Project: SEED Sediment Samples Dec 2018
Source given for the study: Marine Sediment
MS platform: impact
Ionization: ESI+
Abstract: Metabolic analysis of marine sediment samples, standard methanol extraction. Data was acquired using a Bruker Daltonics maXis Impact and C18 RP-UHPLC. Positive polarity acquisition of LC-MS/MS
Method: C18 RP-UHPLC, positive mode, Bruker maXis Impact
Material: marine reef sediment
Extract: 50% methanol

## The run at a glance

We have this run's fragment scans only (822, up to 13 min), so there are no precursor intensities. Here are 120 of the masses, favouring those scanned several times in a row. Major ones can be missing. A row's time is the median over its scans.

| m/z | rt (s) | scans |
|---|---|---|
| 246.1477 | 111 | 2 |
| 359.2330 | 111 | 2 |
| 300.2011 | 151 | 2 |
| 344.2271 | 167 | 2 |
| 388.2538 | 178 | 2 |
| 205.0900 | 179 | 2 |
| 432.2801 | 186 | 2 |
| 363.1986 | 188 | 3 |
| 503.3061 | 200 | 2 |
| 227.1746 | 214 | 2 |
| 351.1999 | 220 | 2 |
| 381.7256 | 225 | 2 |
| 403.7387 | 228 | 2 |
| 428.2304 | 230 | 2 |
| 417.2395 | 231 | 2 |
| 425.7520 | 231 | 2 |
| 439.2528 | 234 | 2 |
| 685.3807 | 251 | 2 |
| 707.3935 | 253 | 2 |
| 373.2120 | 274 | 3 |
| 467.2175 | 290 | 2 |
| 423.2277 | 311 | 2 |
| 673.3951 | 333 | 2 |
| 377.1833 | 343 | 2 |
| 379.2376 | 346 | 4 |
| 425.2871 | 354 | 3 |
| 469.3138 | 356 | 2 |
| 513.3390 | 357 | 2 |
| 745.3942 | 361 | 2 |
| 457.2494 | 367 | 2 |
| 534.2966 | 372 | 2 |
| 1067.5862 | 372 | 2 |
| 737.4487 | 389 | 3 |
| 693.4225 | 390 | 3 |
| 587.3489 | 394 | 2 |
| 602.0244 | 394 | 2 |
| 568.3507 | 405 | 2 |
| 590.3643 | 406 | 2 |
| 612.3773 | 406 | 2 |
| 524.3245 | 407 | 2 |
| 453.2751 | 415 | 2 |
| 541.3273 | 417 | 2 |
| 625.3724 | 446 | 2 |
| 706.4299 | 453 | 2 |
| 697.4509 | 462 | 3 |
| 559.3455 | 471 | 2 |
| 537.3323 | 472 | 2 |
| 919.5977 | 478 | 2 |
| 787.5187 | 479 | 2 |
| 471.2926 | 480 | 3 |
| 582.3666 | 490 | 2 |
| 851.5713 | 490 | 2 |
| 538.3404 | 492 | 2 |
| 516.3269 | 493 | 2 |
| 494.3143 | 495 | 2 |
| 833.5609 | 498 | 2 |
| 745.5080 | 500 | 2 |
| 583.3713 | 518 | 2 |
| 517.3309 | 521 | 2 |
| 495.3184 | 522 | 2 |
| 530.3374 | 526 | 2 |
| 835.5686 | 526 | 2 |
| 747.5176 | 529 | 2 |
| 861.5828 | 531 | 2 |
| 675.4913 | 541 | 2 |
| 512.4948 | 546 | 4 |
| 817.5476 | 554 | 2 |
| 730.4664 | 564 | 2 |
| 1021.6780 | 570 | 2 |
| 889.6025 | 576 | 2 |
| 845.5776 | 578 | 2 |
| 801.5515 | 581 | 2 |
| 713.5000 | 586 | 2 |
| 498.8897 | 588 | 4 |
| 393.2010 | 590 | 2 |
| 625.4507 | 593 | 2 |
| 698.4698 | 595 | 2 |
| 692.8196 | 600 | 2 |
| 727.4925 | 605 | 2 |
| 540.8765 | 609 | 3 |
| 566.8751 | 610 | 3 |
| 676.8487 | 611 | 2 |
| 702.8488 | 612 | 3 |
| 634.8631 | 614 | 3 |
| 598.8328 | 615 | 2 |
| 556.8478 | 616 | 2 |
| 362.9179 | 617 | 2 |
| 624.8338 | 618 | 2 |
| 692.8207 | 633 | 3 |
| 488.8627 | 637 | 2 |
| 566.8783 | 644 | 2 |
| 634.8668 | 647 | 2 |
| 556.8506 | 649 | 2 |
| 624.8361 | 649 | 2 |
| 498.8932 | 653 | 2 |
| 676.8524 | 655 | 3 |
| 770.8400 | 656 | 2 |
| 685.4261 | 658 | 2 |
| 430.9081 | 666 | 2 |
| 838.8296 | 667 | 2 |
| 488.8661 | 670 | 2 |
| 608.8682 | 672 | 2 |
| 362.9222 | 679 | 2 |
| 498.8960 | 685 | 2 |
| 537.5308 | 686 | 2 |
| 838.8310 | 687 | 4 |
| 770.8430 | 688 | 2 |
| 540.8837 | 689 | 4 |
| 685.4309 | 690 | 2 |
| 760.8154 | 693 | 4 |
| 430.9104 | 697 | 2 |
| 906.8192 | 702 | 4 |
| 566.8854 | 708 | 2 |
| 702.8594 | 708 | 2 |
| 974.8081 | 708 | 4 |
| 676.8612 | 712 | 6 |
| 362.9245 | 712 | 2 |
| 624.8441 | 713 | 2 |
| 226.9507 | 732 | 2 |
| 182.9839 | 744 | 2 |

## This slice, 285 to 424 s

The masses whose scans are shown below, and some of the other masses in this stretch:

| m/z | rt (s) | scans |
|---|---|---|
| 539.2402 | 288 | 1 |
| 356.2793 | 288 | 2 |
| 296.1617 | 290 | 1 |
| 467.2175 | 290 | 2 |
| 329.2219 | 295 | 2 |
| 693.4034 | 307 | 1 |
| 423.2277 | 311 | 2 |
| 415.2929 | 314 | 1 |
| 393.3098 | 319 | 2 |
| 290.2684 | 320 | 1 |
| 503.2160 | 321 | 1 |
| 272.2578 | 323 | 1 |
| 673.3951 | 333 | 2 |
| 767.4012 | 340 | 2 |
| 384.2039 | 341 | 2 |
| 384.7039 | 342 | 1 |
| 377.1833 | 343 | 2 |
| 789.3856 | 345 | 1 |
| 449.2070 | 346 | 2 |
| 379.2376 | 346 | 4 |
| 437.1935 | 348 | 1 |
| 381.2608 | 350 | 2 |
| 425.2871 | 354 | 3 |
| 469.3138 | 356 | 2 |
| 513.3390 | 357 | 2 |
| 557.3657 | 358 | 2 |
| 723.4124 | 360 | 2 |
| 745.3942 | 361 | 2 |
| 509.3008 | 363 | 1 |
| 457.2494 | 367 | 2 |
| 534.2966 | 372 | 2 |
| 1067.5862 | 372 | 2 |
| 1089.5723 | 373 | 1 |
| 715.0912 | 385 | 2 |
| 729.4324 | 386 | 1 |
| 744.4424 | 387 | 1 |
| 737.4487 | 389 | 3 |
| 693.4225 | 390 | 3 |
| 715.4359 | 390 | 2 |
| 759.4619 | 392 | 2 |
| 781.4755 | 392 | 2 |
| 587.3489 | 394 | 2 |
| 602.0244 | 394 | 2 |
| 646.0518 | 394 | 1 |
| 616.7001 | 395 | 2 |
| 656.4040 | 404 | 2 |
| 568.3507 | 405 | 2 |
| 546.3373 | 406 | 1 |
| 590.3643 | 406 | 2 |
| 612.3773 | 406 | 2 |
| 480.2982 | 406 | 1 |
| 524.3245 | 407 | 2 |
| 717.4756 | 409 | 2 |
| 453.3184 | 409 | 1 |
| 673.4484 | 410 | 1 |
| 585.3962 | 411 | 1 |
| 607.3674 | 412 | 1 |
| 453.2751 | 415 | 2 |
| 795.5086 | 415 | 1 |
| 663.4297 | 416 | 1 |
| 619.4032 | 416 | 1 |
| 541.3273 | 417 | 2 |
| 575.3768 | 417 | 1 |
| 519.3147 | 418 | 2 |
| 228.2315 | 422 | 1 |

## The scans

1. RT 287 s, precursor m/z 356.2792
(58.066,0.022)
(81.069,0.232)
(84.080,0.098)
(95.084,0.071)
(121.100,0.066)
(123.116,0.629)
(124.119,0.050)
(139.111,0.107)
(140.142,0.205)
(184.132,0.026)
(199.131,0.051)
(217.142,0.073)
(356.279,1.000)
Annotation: Ion C20H38NO4+, likely [M+H]+ of C20H37NO4; structure open. A better scan would help confirm this.
Annotated peaks:
- 81.069 = C6H9+
- 84.080 = C5H10N+
- 95.084 = C7H11+
- 121.100 = C9H13+
- 123.116 = C9H15+
- 139.111 = C9H15O+
- 184.132 = C10H18NO2+
- 356.279 = C20H38NO4+ (precursor)

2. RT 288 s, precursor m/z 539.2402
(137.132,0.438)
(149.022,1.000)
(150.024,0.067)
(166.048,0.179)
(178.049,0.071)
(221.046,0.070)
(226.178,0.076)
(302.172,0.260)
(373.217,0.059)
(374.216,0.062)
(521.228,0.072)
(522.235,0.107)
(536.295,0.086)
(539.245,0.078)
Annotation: Ion C29H35N2O8+, likely [M+H]+ of C29H34N2O8; structure open. Some main peaks are unassigned, so the spectrum may be mixed.

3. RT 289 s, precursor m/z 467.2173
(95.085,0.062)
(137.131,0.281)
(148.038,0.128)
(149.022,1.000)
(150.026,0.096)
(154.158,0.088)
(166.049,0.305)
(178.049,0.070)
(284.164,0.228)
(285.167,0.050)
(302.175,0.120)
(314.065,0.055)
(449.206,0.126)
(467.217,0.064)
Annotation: Tentative composition C26H31N2O6+. Another ion of the same compound would help confirm this.
Annotated peaks:
- 95.085 = C7H11+
- 137.131 = C10H17+
- 148.038 = C8H6NO2+
- 149.022 = C8H5O3+
- 154.158 = C10H20N+
- 166.049 = C8H8NO3+
- 178.049 = C9H8NO3+
- 284.164 = C18H22NO2+
- 302.175 = C18H24NO3+
- 314.065 = C16H12NO6+
- 449.206 = C26H29N2O5+ loss of H2O
- 467.217 = C26H31N2O6+ (precursor)

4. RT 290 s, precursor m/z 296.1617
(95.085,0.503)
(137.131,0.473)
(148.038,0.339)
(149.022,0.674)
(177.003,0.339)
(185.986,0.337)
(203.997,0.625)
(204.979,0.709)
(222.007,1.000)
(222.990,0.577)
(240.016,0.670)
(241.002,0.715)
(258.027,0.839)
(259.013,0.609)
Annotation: By mass alone: 95.085 C7H11+.

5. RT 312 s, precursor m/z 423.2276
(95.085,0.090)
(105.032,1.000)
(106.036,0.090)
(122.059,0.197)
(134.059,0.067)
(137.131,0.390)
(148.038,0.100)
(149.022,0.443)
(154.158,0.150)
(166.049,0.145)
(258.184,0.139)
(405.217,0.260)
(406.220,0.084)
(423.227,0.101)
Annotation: Ion C25H31N2O4+, likely [M+H]+ of C25H30N2O4; structure open. Likely class: Benzene and substituted derivatives. A better scan would help confirm this.
Annotated peaks:
- 95.085 = C7H11+
- 105.032 = C7H5O+
- 122.059 = C7H8NO+
- 134.059 = C8H8NO+
- 137.131 = C10H17+
- 148.038 = C8H6NO2+
- 149.022 = C8H5O3+
- 154.158 = C10H20N+
- 166.049 = C8H8NO3+
- 258.184 = C17H24NO+
- 405.217 = C25H29N2O3+ loss of H2O
- 423.227 = C25H31N2O4+ (precursor)

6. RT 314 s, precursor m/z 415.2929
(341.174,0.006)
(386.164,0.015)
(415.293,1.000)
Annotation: Composition C23H40N2NaO3+; not identified further. Another ion of the same compound would help confirm this.

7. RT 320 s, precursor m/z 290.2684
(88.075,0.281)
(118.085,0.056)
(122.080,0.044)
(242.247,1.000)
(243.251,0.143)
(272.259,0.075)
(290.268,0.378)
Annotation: Ion C16H36NO3+, likely [M+H]+ of C16H35NO3; structure open. Likely class: Organonitrogen compounds.
Chance of each structure for C16H35NO3 [M+H]+:
- N,N-bis(2-hydroxyethyl)dodecan-1-amine oxide, CCCCCCCCCCCC[N+]([O-])(CCO)CCO: 0.46
- other: 0.54
Annotated peaks:
- 88.075 = C4H10NO+
- 122.080 = C4H12NO3+
- 242.247 = C15H32NO+ loss of CH4O2
- 272.259 = C16H34NO2+ loss of H2O
- 290.268 = C16H36NO3+ (precursor)

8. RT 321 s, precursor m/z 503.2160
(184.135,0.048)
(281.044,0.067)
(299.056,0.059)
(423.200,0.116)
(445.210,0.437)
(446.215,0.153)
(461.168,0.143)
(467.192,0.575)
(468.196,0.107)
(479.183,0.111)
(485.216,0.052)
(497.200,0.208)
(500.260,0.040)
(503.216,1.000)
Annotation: Composition C27H32N2NaO6+; not identified further. Another ion of the same compound would help confirm this.

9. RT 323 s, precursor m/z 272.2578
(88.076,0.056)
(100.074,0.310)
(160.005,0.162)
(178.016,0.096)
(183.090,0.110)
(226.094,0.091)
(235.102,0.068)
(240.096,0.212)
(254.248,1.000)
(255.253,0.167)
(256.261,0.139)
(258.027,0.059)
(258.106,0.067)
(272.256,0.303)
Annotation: Composition C16H34NO2+; not identified further.

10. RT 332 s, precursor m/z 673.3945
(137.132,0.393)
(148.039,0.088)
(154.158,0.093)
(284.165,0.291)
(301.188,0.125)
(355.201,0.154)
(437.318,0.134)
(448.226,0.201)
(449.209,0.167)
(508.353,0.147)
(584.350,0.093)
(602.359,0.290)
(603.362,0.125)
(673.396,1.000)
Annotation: Tentative composition C39H53N4O6+.
Annotated peaks:
- 137.132 = C10H17+
- 148.039 = C8H6NO2+
- 154.158 = C10H20N+
- 284.165 = C18H22NO2+
- 355.201 = C21H27N2O3+
- 437.318 = C33H41+
- 508.353 = C31H46N3O3+
- 602.359 = C36H48N3O5+ loss of C3H5NO
- 673.396 = C39H53N4O6+ (precursor)

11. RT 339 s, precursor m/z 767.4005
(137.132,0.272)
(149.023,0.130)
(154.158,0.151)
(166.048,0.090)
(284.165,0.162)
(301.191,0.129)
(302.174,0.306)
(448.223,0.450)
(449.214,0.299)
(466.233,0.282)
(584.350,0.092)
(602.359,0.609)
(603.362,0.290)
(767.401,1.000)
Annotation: Ion C44H55N4O8+, likely [M+H]+ of C44H54N4O8; structure open.
Annotated peaks:
- 137.132 = C10H17+
- 149.023 = C8H5O3+
- 154.158 = C10H20N+
- 166.048 = C6H6N4O2+•
- 301.191 = C18H25N2O2+
- 302.174 = C18H24NO3+
- 448.223 = C26H30N3O4+
- 449.214 = C22H31N3O7+•
- 466.233 = C26H32N3O5+
- 767.401 = C44H55N4O8+ (precursor)

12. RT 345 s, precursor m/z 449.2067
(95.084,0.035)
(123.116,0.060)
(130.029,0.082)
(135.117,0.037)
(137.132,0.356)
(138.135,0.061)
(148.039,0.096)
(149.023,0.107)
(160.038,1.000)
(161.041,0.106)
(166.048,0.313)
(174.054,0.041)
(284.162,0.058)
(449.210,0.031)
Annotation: Tentative composition C26H29N2O5+. A better scan would help confirm this.

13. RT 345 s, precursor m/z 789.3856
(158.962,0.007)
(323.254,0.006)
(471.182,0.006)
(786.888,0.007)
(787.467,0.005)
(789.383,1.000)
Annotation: Tentative composition C44H54N4NaO8+. Another ion of the same compound would help confirm this.

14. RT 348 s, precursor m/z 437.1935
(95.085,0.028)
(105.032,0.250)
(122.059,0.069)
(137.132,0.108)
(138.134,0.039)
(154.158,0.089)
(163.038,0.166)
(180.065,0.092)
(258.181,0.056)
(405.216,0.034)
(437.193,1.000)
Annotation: Tentative composition C24H30NaO6+. A better scan would help confirm this.

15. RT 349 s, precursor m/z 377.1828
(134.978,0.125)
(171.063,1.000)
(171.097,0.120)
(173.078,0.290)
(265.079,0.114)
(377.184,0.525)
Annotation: Tentative composition C21H26N2NaO3+. Another ion of the same compound would help confirm this. Some main peaks are unassigned, so the spectrum may be mixed.

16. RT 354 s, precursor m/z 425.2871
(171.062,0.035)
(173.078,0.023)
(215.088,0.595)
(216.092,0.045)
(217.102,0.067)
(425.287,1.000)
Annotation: Ion C22H42NaO6+, likely [M+Na]+ of C22H42O6; structure open.
Annotated peaks:
- 171.062 = C6H12NaO4+
- 215.088 = C8H16NaO5+
- 425.287 = C22H42NaO6+ (precursor)

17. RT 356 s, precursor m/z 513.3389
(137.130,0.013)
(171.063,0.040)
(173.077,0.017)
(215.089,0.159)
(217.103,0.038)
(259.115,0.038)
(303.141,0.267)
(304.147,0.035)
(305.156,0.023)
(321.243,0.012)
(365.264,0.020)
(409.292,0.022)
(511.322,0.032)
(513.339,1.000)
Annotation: Ion C26H50NaO8+, likely [M+Na]+ of C26H50O8; structure open.
Annotated peaks:
- 171.063 = C6H12NaO4+
- 215.089 = C8H16NaO5+
- 259.115 = C10H20NaO6+
- 303.141 = C12H24NaO7+
- 305.156 = C12H26NaO7+
- 409.292 = C22H42NaO5+
- 513.339 = C26H50NaO8+ (precursor)

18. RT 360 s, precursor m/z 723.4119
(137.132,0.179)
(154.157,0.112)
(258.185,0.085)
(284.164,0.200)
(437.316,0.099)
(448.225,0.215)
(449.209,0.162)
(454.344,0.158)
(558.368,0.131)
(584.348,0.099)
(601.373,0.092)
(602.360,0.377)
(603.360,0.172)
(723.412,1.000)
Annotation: Ion C43H55N4O6+, likely [M+H]+ of C43H54N4O6; structure open.
Annotated peaks:
- 137.132 = C10H17+
- 258.185 = C17H24NO+
- 284.164 = C18H22NO2+
- 437.316 = C28H41N2O2+
- 558.368 = C35H48N3O3+
- 584.348 = C36H46N3O4+
- 601.373 = C36H49N4O4+
- 723.412 = C43H55N4O6+ (precursor)

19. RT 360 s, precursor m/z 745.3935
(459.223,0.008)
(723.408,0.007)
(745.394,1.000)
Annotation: Appears at about the same time as scan 18, and together they fit one molecule, C43H54N4O6, as [M+H]+ there and [M+Na]+ here. So this ion is probably C43H54N4NaO6+.

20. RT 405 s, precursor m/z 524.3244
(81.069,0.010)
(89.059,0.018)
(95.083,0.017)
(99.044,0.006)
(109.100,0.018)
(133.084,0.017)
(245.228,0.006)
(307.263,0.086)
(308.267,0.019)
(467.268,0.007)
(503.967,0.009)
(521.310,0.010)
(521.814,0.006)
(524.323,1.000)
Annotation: By mass alone: 99.044 C5H7O2+, 81.069 C6H9+.

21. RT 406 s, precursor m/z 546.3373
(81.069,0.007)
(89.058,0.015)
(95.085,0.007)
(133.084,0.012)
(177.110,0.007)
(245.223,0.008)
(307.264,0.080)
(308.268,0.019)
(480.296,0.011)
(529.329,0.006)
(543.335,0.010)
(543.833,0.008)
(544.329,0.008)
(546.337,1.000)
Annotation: By mass alone: 81.069 C6H9+.

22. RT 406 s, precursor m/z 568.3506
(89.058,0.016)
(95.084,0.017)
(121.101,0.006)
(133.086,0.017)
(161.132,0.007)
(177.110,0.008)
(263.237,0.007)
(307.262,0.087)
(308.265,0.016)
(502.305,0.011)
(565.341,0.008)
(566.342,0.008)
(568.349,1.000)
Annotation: By mass alone: 161.132 C12H17+, 133.086 C6H13O3+, 121.101 C9H13+.

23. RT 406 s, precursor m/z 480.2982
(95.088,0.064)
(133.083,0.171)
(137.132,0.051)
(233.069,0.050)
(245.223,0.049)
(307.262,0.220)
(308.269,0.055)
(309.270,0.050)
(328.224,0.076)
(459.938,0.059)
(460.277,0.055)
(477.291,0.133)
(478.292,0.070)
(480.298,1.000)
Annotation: By mass alone: 137.132 C10H17+.

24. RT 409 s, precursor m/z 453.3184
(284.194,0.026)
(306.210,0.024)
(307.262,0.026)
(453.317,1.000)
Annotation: Tentative composition C24H46NaO6+.

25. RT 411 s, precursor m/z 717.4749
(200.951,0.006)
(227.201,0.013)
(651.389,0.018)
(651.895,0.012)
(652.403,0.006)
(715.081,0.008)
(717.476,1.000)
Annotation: Tentative composition C44H66N2O4P+. A better scan would help confirm this.

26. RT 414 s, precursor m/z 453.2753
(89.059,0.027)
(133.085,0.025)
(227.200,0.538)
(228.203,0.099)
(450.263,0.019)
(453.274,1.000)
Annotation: [M+H]+ of C27H36N2O4; best candidate, uncertain: Repaglinide, CCOc1cc(CC(=O)NC(CC(C)C)c2ccccc2N2CCCCC2)ccc1C(=O)O. A better scan would help confirm this.
Chance of each structure for C27H36N2O4 [M+H]+:
- Repaglinide, CCOc1cc(CC(=O)NC(CC(C)C)c2ccccc2N2CCCCC2)ccc1C(=O)O: 0.56
- other: 0.44
Annotated peaks:
- 227.200 = C14H27O2+

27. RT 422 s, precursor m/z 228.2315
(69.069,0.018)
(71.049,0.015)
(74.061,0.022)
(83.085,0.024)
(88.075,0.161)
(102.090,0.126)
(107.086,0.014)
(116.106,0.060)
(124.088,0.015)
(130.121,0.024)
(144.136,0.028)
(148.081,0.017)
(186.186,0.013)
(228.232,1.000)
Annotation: [M+H]+ of C14H29NO; probably Tetradecanamide, CCCCCCCCCCCCCC(N)=O or a near isomer. Likely class: Fatty Acyls. A better scan would help confirm this.
Annotated peaks:
- 69.069 = C5H9+
- 71.049 = C4H7O+
- 83.085 = C6H11+
- 88.075 = C4H10NO+
- 102.090 = C5H12NO+
- 107.086 = C8H11+
- 116.106 = C6H14NO+
- 228.232 = C14H30NO+ (precursor)

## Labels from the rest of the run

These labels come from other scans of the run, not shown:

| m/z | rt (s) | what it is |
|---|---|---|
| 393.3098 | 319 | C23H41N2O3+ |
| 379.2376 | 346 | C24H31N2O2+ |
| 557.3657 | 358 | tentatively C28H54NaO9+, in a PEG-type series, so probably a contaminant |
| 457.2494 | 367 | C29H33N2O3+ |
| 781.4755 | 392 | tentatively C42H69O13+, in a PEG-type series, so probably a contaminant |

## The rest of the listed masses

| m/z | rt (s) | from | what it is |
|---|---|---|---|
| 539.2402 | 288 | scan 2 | probably C29H34N2O8 [M+H]+ (the spectrum may be mixed) |
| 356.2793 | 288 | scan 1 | probably C20H37NO4 [M+H]+ |
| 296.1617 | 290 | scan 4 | not assigned |
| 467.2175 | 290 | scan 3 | tentatively C26H31N2O6+ |
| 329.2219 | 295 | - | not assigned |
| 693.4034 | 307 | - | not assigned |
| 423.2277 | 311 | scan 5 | probably C25H30N2O4 [M+H]+ |
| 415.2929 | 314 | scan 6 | probably C23H40N2NaO3+ |
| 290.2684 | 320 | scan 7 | probably C16H35NO3 [M+H]+ |
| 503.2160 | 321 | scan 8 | probably C27H32N2NaO6+ |
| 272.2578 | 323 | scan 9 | probably C16H34NO2+ |
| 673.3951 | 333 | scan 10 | tentatively C39H53N4O6+ |
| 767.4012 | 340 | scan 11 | probably C44H54N4O8 [M+H]+ |
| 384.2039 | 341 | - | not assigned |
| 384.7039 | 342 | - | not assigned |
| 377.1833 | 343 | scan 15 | tentatively C21H26N2NaO3+ (the spectrum may be mixed) |
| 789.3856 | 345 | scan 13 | tentatively C44H54N4NaO8+ |
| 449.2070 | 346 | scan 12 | tentatively C26H29N2O5+ |
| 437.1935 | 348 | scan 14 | tentatively C24H30NaO6+ |
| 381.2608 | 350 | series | likely an ethoxylated polymer, one of a series with steps of C2H4O |
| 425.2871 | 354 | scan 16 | probably C22H42O6 [M+Na]+, in a PEG-type series, so probably a contaminant |
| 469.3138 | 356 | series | likely an ethoxylated polymer, one of a series with steps of C2H4O |
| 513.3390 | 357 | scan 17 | probably C26H50O8 [M+Na]+, in a PEG-type series, so probably a contaminant |
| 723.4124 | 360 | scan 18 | probably C43H54N4O6 [M+H]+ |
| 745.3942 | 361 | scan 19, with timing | probably [M+Na]+ of the molecule that gives 723.4124 (C43H54N4O6) |
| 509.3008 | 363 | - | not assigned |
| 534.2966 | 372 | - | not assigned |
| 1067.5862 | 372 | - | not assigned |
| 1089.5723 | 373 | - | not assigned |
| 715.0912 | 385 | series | likely an ethoxylated polymer, one of a series with steps of C2H4O |
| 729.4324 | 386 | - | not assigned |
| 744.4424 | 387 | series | likely an ethoxylated polymer, one of a series with steps of C2H4O |
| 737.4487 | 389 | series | likely an ethoxylated polymer, one of a series with steps of C2H4O |
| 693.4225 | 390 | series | likely an ethoxylated polymer, one of a series with steps of C2H4O |
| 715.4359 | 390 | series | likely an ethoxylated polymer, one of a series with steps of C2H4O |
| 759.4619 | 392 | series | likely an ethoxylated polymer, one of a series with steps of C2H4O |
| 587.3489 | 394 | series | likely an ethoxylated polymer, one of a series with steps of C2H4O |
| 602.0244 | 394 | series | likely an ethoxylated polymer, one of a series with steps of C2H4O |
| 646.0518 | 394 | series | likely an ethoxylated polymer, one of a series with steps of C2H4O |
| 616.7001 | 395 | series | likely an ethoxylated polymer, one of a series with steps of C2H4O |
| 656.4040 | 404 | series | likely an ethoxylated polymer, one of a series with steps of C2H4O |
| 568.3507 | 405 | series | likely an ethoxylated polymer, one of a series with steps of C2H4O |
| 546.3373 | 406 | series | likely an ethoxylated polymer, one of a series with steps of C2H4O |
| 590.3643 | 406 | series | likely an ethoxylated polymer, one of a series with steps of C2H4O |
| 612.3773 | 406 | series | likely an ethoxylated polymer, one of a series with steps of C2H4O |
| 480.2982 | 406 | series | likely an ethoxylated polymer, one of a series with steps of C2H4O |
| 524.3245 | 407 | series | likely an ethoxylated polymer, one of a series with steps of C2H4O |
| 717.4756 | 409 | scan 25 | tentatively C44H66N2O4P+ |
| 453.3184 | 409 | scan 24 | tentatively C24H46NaO6+ |
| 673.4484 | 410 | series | likely an ethoxylated polymer, one of a series with steps of C2H4O |
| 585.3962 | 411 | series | likely an ethoxylated polymer, one of a series with steps of C2H4O |
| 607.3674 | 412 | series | likely an ethoxylated polymer, one of a series with steps of C2H4O |
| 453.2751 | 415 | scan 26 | tentatively Repaglinide, C27H36N2O4 [M+H]+ |
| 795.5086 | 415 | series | likely an ethoxylated polymer, one of a series with steps of C2H4O |
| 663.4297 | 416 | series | likely an ethoxylated polymer, one of a series with steps of C2H4O |
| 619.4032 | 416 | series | likely an ethoxylated polymer, one of a series with steps of C2H4O |
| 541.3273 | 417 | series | likely an ethoxylated polymer, one of a series with steps of C2H4O |
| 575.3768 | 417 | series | likely an ethoxylated polymer, one of a series with steps of C2H4O |
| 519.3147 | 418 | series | likely an ethoxylated polymer, one of a series with steps of C2H4O |
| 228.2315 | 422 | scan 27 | likely Tetradecanamide or an isomer, C14H29NO [M+H]+, usually a lab contaminant |

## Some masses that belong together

- At 360 s, 2 masses probably come from one molecule, C43H54N4O6: 723.4124 [M+H]+ and 745.3942 [M+Na]+.